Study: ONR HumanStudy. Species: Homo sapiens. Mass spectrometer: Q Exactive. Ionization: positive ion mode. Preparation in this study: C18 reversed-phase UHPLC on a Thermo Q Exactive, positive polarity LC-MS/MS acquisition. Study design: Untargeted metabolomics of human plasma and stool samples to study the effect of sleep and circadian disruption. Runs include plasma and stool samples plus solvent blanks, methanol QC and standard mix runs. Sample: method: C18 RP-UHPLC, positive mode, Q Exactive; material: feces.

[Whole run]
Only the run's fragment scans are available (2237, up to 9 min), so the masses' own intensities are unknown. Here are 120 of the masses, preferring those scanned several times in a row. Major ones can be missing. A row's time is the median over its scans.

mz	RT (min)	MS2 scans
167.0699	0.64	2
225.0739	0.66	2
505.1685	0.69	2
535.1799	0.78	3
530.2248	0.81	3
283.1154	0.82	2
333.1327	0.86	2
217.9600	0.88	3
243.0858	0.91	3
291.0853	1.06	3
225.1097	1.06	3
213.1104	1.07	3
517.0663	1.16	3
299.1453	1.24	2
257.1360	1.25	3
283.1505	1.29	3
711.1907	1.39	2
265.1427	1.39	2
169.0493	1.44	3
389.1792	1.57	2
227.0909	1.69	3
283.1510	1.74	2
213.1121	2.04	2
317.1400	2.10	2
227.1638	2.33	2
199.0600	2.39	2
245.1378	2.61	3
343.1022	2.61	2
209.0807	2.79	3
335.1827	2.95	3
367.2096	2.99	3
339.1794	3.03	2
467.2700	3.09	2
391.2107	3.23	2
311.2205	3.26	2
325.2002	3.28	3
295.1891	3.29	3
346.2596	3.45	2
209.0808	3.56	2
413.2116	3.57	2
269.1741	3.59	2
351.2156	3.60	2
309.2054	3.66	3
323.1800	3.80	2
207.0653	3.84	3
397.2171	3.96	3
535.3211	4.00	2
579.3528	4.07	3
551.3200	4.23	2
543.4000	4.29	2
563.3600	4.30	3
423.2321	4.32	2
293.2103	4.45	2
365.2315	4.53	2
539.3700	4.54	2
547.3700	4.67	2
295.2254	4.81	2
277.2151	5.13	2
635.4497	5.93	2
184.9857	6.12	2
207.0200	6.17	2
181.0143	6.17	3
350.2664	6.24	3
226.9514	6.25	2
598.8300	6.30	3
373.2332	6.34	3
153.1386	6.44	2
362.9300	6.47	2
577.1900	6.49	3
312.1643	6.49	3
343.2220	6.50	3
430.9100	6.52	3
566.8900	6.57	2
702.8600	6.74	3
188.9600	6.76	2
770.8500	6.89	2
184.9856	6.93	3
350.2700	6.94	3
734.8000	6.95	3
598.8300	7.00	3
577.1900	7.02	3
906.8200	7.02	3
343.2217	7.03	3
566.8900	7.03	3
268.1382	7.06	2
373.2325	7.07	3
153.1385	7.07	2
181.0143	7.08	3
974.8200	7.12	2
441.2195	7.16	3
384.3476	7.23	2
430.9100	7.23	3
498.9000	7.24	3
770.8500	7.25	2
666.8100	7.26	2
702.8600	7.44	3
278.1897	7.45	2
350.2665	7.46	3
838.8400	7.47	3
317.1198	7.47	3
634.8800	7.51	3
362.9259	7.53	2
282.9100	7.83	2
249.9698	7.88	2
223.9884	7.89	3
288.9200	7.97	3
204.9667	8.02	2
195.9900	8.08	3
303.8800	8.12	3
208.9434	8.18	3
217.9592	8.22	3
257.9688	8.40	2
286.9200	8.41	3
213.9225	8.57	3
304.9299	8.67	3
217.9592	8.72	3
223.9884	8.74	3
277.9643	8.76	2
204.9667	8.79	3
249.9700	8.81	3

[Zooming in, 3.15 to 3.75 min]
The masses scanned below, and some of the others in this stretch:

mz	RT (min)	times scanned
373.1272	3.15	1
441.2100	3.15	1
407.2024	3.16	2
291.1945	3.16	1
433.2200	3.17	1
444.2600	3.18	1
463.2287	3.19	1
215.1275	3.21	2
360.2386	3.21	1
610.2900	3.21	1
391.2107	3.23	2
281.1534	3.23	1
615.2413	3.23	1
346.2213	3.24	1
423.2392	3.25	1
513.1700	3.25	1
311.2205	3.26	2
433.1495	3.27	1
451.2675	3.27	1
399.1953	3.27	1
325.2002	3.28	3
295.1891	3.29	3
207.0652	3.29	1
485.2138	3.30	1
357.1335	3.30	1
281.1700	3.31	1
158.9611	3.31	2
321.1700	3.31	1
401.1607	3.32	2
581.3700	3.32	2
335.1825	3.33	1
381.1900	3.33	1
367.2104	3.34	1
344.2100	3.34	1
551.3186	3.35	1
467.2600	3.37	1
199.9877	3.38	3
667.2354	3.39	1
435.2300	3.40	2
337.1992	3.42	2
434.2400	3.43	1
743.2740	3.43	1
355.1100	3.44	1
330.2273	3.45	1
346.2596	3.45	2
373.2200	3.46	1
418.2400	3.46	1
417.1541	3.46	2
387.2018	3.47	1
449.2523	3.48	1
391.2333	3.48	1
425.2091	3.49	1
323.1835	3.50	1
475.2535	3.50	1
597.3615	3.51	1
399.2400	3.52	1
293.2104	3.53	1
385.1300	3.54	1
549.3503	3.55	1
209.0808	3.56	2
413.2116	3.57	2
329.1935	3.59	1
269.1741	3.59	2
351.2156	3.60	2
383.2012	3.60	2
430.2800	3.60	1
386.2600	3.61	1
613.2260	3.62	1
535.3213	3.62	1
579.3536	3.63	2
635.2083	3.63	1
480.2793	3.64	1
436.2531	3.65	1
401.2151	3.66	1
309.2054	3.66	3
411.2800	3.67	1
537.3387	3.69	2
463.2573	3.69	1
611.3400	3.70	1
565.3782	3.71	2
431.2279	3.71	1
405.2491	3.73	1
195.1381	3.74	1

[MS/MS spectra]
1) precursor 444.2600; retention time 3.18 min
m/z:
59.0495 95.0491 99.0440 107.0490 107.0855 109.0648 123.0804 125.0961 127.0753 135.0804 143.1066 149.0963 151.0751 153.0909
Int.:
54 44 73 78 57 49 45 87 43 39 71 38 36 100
Ion formula probably C22H38NO8+.
Peak assignments: 153.0909 = C9H13O2+; 151.0751 = C9H11O2+; 149.0963 = C10H13O+; 143.1066 = C8H15O2+; 135.0804 = C9H11O+; 127.0753 = C7H11O2+; 109.0648 = C7H9O+; 107.0855 = C8H11+; 107.0490 = C7H7O+; 99.0440 = C5H7O2+; 95.0491 = C6H7O+; 59.0495 = C3H7O+

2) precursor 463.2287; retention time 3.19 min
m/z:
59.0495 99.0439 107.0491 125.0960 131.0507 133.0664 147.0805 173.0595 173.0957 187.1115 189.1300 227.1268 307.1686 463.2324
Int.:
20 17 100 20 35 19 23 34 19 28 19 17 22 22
Tentatively OCC1OC(OC(CCCCc2ccc(O)cc2)CCc2ccc(O)cc2)C(O)C(O)C1O or a related isomer (C25H34O8, [M+H]+). A better scan would help confirm this.
Peak assignments: 463.2324 = C25H35O8+ (precursor); 227.1268 = C12H19O4+; 187.1115 = C13H15O+; 173.0957 = C12H13O+; 173.0595 = C11H9O2+; 147.0805 = C10H11O+; 107.0491 = C7H7O+; 99.0439 = C5H7O2+; 59.0495 = C3H7O+

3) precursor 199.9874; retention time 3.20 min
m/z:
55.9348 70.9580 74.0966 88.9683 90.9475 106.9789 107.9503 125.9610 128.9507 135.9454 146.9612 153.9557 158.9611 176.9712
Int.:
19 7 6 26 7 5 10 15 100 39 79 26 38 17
Likely inorganic or metal-containing ion.

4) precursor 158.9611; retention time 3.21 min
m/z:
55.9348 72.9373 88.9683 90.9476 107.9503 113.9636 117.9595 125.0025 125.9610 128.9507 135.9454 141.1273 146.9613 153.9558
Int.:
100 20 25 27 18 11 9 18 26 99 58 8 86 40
Likely inorganic or metal-containing ion.

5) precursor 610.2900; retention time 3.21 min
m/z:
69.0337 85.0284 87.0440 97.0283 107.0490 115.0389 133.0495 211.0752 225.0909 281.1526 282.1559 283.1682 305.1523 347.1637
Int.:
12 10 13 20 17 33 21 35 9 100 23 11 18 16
Tentatively Aceroside III, OCC1(O)COC(OCC2OC(OC3CCCCc4ccc(O)c(c4)Oc4ccc(cc4)CC3)C(O)C(O)C2O)C1O or a related isomer (C30H40O12, [M+NH4]+).
Peak assignments: 305.1523 = C21H21O2+; 283.1682 = C19H23O2+; 281.1526 = C19H21O2+; 225.0909 = C15H13O2+; 211.0752 = C14H11O2+; 133.0495 = C5H9O4+; 115.0389 = C5H7O3+; 107.0490 = C7H7O+; 97.0283 = C5H5O2+; 87.0440 = C4H7O2+; 85.0284 = C4H5O2+; 69.0337 = C4H5O+
Candidates for C30H40O12 [M+NH4]+, with the chance of each: Aceroside III, OCC1(O)COC(OCC2OC(OC3CCCCc4ccc(O)c(c4)Oc4ccc(cc4)CC3)C(O)C(O)C2O)C1O: 0.34; OCC1(O)COC(OCC2OC(OC3CCCCc4ccc(O)c(c4)Oc4cccc(c4)CC3)C(O)C(O)C2O)C1O: 0.13; something else: 0.53

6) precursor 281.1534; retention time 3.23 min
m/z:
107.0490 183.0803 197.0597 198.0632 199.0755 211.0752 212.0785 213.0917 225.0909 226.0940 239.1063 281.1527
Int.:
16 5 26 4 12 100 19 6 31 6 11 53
C19H21O2+; most likely C19H20O2 as [M+H]+. No structure assigned.
Peak assignments: 281.1527 = C19H21O2+ (precursor); 239.1063 = C16H15O2+ loss of C3H6; 225.0909 = C15H13O2+ loss of C4H8; 213.0917 = C14H13O2+ loss of C5H8; 211.0752 = C14H11O2+ loss of C5H10; 199.0755 = C13H11O2+ loss of C6H10; 197.0597 = C13H9O2+ loss of C6H12; 183.0803 = C13H11O+ loss of C6H10O; 107.0490 = C7H7O+
Candidates for C19H20O2 [M+H]+, with the chance of each: Oc1ccc2cc1-c1cc(ccc1O)CCCC=CCC2 (in silico): 0.07; Oc1ccc2cc1Oc1ccc(cc1)CCCC=CCC2: 0.04; something else: 0.89

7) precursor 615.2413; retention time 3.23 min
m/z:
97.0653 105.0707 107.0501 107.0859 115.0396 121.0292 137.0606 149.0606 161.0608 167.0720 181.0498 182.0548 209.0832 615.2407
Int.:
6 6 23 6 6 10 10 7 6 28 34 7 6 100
Appears at about the same time as scan 5, and together they fit one molecule, C30H40O12, as [M+NH4]+ there and [M+Na]+ here. So this ion is probably C30H40NaO12+.
Peak assignments: 615.2407 = C30H40NaO12+ (precursor); 181.0498 = C9H9O4+; 161.0608 = C10H9O2+; 149.0606 = C9H9O2+; 137.0606 = C8H9O2+; 121.0292 = C7H5O2+; 115.0396 = C5H7O3+; 107.0859 = C8H11+; 107.0501 = C7H7O+; 105.0707 = C8H9+; 97.0653 = C6H9O+

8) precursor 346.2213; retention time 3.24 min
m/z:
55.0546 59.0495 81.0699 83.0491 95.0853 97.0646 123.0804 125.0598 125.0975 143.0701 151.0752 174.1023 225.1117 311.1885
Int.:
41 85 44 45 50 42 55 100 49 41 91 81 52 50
Ion formula probably C17H32NO6+. This spectrum alone may not be enough to confirm it.
Peak assignments: 151.0752 = C9H11O2+; 143.0701 = C7H11O3+; 125.0598 = C7H9O2+; 97.0646 = C6H9O+; 95.0853 = C7H11+; 83.0491 = C5H7O+; 81.0699 = C6H9+; 59.0495 = C3H7O+; 55.0546 = C4H7+

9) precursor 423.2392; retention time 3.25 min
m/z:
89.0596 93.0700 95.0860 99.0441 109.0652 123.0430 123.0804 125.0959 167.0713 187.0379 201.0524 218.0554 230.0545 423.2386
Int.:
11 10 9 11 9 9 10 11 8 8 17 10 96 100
Ion formula probably C19H36NO9+. The selected precursor is its M+1 isotope peak.

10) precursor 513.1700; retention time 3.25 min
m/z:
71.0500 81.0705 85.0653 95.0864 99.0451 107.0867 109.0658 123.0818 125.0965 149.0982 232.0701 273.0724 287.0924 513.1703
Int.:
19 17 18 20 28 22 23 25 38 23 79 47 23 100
Likely metal adduct ion.

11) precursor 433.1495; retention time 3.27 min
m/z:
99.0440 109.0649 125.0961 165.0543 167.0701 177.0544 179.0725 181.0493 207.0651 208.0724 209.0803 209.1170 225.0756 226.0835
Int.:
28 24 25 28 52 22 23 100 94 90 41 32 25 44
C22H25O9+; most likely C22H24O9 as [M+H]+. No structure assigned.
Peak assignments: 225.0756 = C11H13O5+; 209.1170 = C12H17O3+; 209.0803 = C11H13O4+; 207.0651 = C11H11O4+; 181.0493 = C9H9O4+; 177.0544 = C10H9O3+; 167.0701 = C9H11O3+; 165.0543 = C9H9O3+; 109.0649 = C7H9O+; 99.0440 = C5H7O2+
Candidates for C22H24O9 [M+H]+, with the chance of each: COc1cc(C(C)=O)ccc1OC(CO)C(=O)c1cc(OC)c(OC(C)=O)c(OC)c1: 0.12; COc1cc(C(=O)C(CO)Oc2c(OC)cc(C=CC=O)cc2OC)cc(OC)c1O (in silico): 0.11; something else: 0.77

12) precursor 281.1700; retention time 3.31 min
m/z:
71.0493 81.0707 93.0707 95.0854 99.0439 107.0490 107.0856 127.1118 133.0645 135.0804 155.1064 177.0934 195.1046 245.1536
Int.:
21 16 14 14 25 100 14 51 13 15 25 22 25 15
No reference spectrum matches. No confident formula. Small ions: 107.0856 C8H11+, 93.0707 C7H9+, 81.0707 C6H9+.

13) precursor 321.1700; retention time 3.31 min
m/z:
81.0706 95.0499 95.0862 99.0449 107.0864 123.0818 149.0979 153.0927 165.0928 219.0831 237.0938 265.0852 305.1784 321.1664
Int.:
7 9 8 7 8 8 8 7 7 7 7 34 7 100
Ion formula probably C16H26NaO5+. A better scan would help confirm this.
Peak assignments: 321.1664 = C16H26NaO5+ (precursor); 107.0864 = C8H11+; 99.0449 = C5H7O2+; 95.0862 = C7H11+; 95.0499 = C6H7O+; 81.0706 = C6H9+

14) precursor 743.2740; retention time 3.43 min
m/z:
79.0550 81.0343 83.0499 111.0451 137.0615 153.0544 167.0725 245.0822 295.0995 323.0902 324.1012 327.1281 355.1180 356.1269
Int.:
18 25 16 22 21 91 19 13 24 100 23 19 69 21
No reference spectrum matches. No confident formula. Small ions: 111.0451 C6H7O2+, 79.0550 C6H7+.

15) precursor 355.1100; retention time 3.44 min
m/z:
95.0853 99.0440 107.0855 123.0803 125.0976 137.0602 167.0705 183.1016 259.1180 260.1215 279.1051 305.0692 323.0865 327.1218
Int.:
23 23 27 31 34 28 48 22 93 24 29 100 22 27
C14H19N4O5S+; most likely C14H18N4O5S as [M+H]+. No structure assigned. A better scan would help confirm this.
Peak assignments: 305.0692 = C13H13N4O3S+; 259.1180 = C13H15N4O2+ loss of CH4O3S; 183.1016 = C10H15O3+; 167.0705 = C9H11O3+; 137.0602 = C8H9O2+; 107.0855 = C8H11+; 99.0440 = C5H7O2+; 95.0853 = C7H11+

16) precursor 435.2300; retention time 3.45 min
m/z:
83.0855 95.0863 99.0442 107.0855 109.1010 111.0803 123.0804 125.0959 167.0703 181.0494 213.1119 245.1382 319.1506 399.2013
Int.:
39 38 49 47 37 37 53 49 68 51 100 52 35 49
Ion formula probably C26H36KO3+. Another ion of the same compound would help confirm this.
Peak assignments: 167.0703 = C9H11O3+; 111.0803 = C7H11O+; 109.1010 = C8H13+; 107.0855 = C8H11+; 99.0442 = C5H7O2+; 95.0863 = C7H11+; 83.0855 = C6H11+

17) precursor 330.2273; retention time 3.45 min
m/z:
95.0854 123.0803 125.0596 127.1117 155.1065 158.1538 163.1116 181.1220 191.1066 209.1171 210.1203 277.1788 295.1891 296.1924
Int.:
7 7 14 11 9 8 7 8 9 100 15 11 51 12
C17H32NO5+; most likely C17H28O5 as [M+NH4]+. No structure assigned. Much of the strong signal is not assigned to this ion.

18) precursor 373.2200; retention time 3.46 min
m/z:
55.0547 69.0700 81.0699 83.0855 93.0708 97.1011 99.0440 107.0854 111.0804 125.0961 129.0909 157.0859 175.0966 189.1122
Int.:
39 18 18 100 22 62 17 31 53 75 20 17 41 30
Ion formula probably C19H33O7+.
Peak assignments: 189.1122 = C9H17O4+; 175.0966 = C8H15O4+; 157.0859 = C8H13O3+; 129.0909 = C7H13O2+; 111.0804 = C7H11O+; 107.0854 = C8H11+; 99.0440 = C5H7O2+; 97.1011 = C7H13+; 93.0708 = C7H9+; 83.0855 = C6H11+; 81.0699 = C6H9+; 69.0700 = C5H9+; 55.0547 = C4H7+

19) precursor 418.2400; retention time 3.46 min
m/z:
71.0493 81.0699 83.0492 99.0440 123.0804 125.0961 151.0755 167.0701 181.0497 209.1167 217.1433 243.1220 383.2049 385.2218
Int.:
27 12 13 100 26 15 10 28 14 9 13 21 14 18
C20H36NO8+; most likely C20H32O8 as [M+NH4]+. No structure assigned. A better scan would help confirm this.
Peak assignments: 383.2049 = C20H31O7+ loss of H2O + NH3; 243.1220 = C12H19O5+; 217.1433 = C11H21O4+; 209.1167 = C12H17O3+; 181.0497 = C9H9O4+; 167.0701 = C9H11O3+; 151.0755 = C9H11O2+; 99.0440 = C5H7O2+; 83.0492 = C5H7O+; 81.0699 = C6H9+; 71.0493 = C4H7O+

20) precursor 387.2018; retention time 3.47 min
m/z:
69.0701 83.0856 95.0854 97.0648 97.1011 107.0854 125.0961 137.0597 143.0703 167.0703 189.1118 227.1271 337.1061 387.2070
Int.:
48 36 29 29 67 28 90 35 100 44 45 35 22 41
C19H31O8+; most likely C19H30O8 as [M+H]+. No structure assigned.
Peak assignments: 227.1271 = C12H19O4+; 189.1118 = C9H17O4+; 167.0703 = C9H11O3+; 143.0703 = C7H11O3+; 137.0597 = C8H9O2+; 107.0854 = C8H11+; 97.1011 = C7H13+; 97.0648 = C6H9O+; 95.0854 = C7H11+; 83.0856 = C6H11+; 69.0701 = C5H9+

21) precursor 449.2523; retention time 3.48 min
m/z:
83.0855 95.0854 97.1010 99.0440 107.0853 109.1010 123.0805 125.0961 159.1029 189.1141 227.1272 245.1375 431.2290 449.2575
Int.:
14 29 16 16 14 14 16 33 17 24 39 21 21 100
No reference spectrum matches. Ranked ion formulas (unconfirmed): C25H37O7+, score 0.41. Small ions: 97.1010 C7H13+, 83.0855 C6H11+.

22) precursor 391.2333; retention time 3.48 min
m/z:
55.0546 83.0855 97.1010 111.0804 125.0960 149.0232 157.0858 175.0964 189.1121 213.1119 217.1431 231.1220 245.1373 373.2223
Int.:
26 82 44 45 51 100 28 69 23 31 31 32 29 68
Ion formula probably C19H35O8+.
Peak assignments: 373.2223 = C19H33O7+ loss of H2O; 245.1373 = C12H21O5+; 231.1220 = C11H19O5+; 217.1431 = C11H21O4+; 213.1119 = C11H17O4+; 189.1121 = C9H17O4+; 175.0964 = C8H15O4+; 157.0858 = C8H13O3+; 149.0232 = C8H5O3+; 111.0804 = C7H11O+; 97.1010 = C7H13+; 83.0855 = C6H11+; 55.0546 = C4H7+

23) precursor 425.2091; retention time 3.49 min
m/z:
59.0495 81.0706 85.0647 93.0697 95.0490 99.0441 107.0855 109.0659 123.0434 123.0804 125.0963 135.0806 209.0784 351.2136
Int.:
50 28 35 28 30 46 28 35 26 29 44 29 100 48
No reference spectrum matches. No confident formula. Small ions: 109.0659 C7H9O+, 81.0706 C6H9+, 59.0495 C3H7O+.

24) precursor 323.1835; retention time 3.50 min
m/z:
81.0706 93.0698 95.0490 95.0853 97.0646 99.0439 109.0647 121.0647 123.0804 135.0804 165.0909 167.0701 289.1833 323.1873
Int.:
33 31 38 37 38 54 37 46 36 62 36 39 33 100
Ion formula probably C18H27O5+. A better scan would help confirm this.
Peak assignments: 323.1873 = C18H27O5+ (precursor); 167.0701 = C9H11O3+; 165.0909 = C10H13O2+; 135.0804 = C9H11O+; 121.0647 = C8H9O+; 109.0647 = C7H9O+; 99.0439 = C5H7O2+; 97.0646 = C6H9O+; 95.0853 = C7H11+; 95.0490 = C6H7O+; 93.0698 = C7H9+; 81.0706 = C6H9+

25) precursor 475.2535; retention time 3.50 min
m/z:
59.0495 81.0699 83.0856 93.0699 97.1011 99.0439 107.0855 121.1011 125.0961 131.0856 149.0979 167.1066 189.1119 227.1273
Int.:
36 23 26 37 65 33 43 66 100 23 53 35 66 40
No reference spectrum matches. Ranked ion formulas (unconfirmed): C23H39O10+, score 0.39. Small ions: 131.0856 C10H11+, 107.0855 C8H11+, 97.1011 C7H13+, 93.0699 C7H9+, 83.0856 C6H11+, 81.0699 C6H9+, 59.0495 C3H7O+.

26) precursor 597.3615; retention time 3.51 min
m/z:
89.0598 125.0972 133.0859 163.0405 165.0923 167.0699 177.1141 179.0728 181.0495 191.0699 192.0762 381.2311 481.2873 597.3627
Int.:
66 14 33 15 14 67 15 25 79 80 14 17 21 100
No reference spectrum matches. No confident formula. Small ions: 89.0598 C4H9O2+.

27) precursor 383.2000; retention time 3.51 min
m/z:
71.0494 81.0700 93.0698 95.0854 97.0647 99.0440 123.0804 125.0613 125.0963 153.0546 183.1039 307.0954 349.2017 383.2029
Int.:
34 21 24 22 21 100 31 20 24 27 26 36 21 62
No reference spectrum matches. No confident formula. Small ions: 81.0700 C6H9+.

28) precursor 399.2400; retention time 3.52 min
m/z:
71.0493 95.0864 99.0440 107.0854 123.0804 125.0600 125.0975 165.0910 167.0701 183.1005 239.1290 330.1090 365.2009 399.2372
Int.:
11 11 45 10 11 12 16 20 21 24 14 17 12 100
Ion formula probably C21H35O7+. A better scan would help confirm this.
Peak assignments: 399.2372 = C21H35O7+ (precursor); 239.1290 = C13H19O4+; 183.1005 = C10H15O3+; 167.0701 = C9H11O3+; 165.0910 = C10H13O2+; 125.0600 = C7H9O2+; 107.0854 = C8H11+; 99.0440 = C5H7O2+; 95.0864 = C7H11+; 71.0493 = C4H7O+

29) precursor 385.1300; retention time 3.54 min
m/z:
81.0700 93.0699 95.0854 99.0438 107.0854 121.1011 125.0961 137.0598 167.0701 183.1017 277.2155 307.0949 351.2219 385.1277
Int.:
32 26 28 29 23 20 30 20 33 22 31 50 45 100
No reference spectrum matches. No confident formula. Small ions: 93.0699 C7H9+, 81.0700 C6H9+.

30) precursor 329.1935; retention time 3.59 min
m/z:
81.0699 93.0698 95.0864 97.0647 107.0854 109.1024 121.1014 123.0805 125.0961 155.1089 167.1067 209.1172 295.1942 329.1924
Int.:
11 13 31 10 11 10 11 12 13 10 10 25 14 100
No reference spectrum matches. No confident formula. Small ions: 121.1014 C9H13+, 109.1024 C8H13+, 95.0864 C7H11+, 81.0699 C6H9+.

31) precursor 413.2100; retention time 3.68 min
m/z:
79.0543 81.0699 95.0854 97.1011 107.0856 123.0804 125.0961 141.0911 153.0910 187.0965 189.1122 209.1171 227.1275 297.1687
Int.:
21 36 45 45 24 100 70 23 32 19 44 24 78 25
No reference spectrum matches. Ranked ion formulas (unconfirmed): C20H33N2O5S+, score 0.09. Small ions: 107.0856 C8H11+, 97.1011 C7H13+, 81.0699 C6H9+, 79.0543 C6H7+.

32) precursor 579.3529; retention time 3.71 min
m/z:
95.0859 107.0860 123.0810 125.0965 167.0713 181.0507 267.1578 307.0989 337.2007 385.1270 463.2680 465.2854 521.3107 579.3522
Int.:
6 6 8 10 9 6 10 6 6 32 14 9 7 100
Ion formula probably C32H51O9+. Another ion of the same compound would help confirm this.
Peak assignments: 579.3522 = C32H51O9+ (precursor); 521.3107 = C29H45O8+ loss of C3H6O; 465.2854 = C26H41O7+; 463.2680 = C26H39O7+; 337.2007 = C19H29O5+; 307.0989 = C19H15O4+; 267.1578 = C15H23O4+; 181.0507 = C9H9O4+; 167.0713 = C9H11O3+; 107.0860 = C8H11+; 95.0859 = C7H11+

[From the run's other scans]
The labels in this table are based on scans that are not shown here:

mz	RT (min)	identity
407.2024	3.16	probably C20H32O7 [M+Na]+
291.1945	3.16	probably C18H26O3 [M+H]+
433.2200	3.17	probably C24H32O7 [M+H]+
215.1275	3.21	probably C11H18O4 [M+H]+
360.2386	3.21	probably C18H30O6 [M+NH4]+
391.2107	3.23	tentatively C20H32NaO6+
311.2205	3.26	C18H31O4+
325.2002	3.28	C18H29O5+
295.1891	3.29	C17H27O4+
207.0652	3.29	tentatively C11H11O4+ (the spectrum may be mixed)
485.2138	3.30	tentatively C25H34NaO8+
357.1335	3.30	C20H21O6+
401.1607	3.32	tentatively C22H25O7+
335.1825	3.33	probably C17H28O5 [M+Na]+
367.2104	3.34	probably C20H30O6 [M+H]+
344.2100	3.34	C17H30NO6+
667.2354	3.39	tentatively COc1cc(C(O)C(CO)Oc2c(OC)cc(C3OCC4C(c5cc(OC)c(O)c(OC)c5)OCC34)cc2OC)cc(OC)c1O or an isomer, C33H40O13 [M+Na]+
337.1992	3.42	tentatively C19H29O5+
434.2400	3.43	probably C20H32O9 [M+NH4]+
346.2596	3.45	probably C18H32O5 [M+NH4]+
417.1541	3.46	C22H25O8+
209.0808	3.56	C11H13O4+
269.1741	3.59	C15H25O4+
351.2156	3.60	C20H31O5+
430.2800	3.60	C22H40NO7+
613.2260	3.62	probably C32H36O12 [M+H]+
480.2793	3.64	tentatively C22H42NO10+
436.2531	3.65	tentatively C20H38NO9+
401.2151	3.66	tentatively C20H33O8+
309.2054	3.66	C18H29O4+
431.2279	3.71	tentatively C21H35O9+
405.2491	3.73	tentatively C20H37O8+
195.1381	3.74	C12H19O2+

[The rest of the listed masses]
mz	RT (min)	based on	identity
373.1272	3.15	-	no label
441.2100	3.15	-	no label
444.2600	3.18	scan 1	tentatively C22H38NO8+
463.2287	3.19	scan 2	tentatively OCC1OC(OC(CCCCc2ccc(O)cc2)CCc2ccc(O)cc2)C(O)C(O)C1O or an isomer, C25H34O8 [M+H]+
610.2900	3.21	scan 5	tentatively Aceroside III or an isomer, C30H40O12 [M+NH4]+
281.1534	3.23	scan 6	probably C19H20O2 [M+H]+
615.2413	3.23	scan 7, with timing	probably [M+Na]+ of the molecule that gives 610.2900 (tentatively Aceroside III or an isomer)
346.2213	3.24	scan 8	tentatively C17H32NO6+
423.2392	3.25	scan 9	perhaps an isotope peak of C19H36NO9+
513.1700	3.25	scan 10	probably a metal adduct ion
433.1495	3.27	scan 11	probably C22H24O9 [M+H]+
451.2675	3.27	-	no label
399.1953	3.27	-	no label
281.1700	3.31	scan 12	no label
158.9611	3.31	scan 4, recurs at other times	probably an inorganic or metal-containing ion (perhaps background, or a peak's tail)
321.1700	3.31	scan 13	tentatively C16H26NaO5+
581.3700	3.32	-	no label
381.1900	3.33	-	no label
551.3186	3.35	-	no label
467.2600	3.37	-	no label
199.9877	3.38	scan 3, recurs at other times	probably an inorganic or metal-containing ion (perhaps background, or a peak's tail)
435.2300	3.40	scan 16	tentatively C26H36KO3+
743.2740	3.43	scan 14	no label
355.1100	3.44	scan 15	probably C14H18N4O5S [M+H]+
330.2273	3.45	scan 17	probably C17H28O5 [M+NH4]+ (the spectrum may be mixed)
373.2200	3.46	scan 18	tentatively C19H33O7+
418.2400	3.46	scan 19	probably C20H32O8 [M+NH4]+
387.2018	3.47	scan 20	probably C19H30O8 [M+H]+
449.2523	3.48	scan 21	no label
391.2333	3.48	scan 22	tentatively C19H35O8+
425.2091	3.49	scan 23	no label
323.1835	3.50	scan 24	tentatively C18H27O5+
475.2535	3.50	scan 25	no label
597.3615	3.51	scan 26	no label
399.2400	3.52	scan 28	tentatively C21H35O7+
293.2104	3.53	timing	probably [M+H-2H2O]+ of the molecule that gives 346.2596 (C18H32O5)
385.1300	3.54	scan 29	no label
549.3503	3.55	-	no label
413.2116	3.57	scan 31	no label
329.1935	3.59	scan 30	no label
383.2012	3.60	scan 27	no label
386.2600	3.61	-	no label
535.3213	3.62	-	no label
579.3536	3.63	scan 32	tentatively C32H51O9+
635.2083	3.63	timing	probably [M+Na]+ of the molecule that gives 613.2260 (C32H36O12)
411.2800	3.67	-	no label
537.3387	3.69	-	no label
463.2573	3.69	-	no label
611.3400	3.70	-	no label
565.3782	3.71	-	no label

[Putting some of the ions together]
- At 3.21 min, 2 masses probably come from one molecule, tentatively Aceroside III or an isomer (C30H40O12): 610.2900 [M+NH4]+ and 615.2413 [M+Na]+.
- At 3.45 min, 2 masses probably come from one molecule, C18H32O5: 346.2596 [M+NH4]+ and 293.2104 [M+H-2H2O]+.
- At 3.62 min, 2 masses probably come from one molecule, C32H36O12: 613.2260 [M+H]+ and 635.2083 [M+Na]+.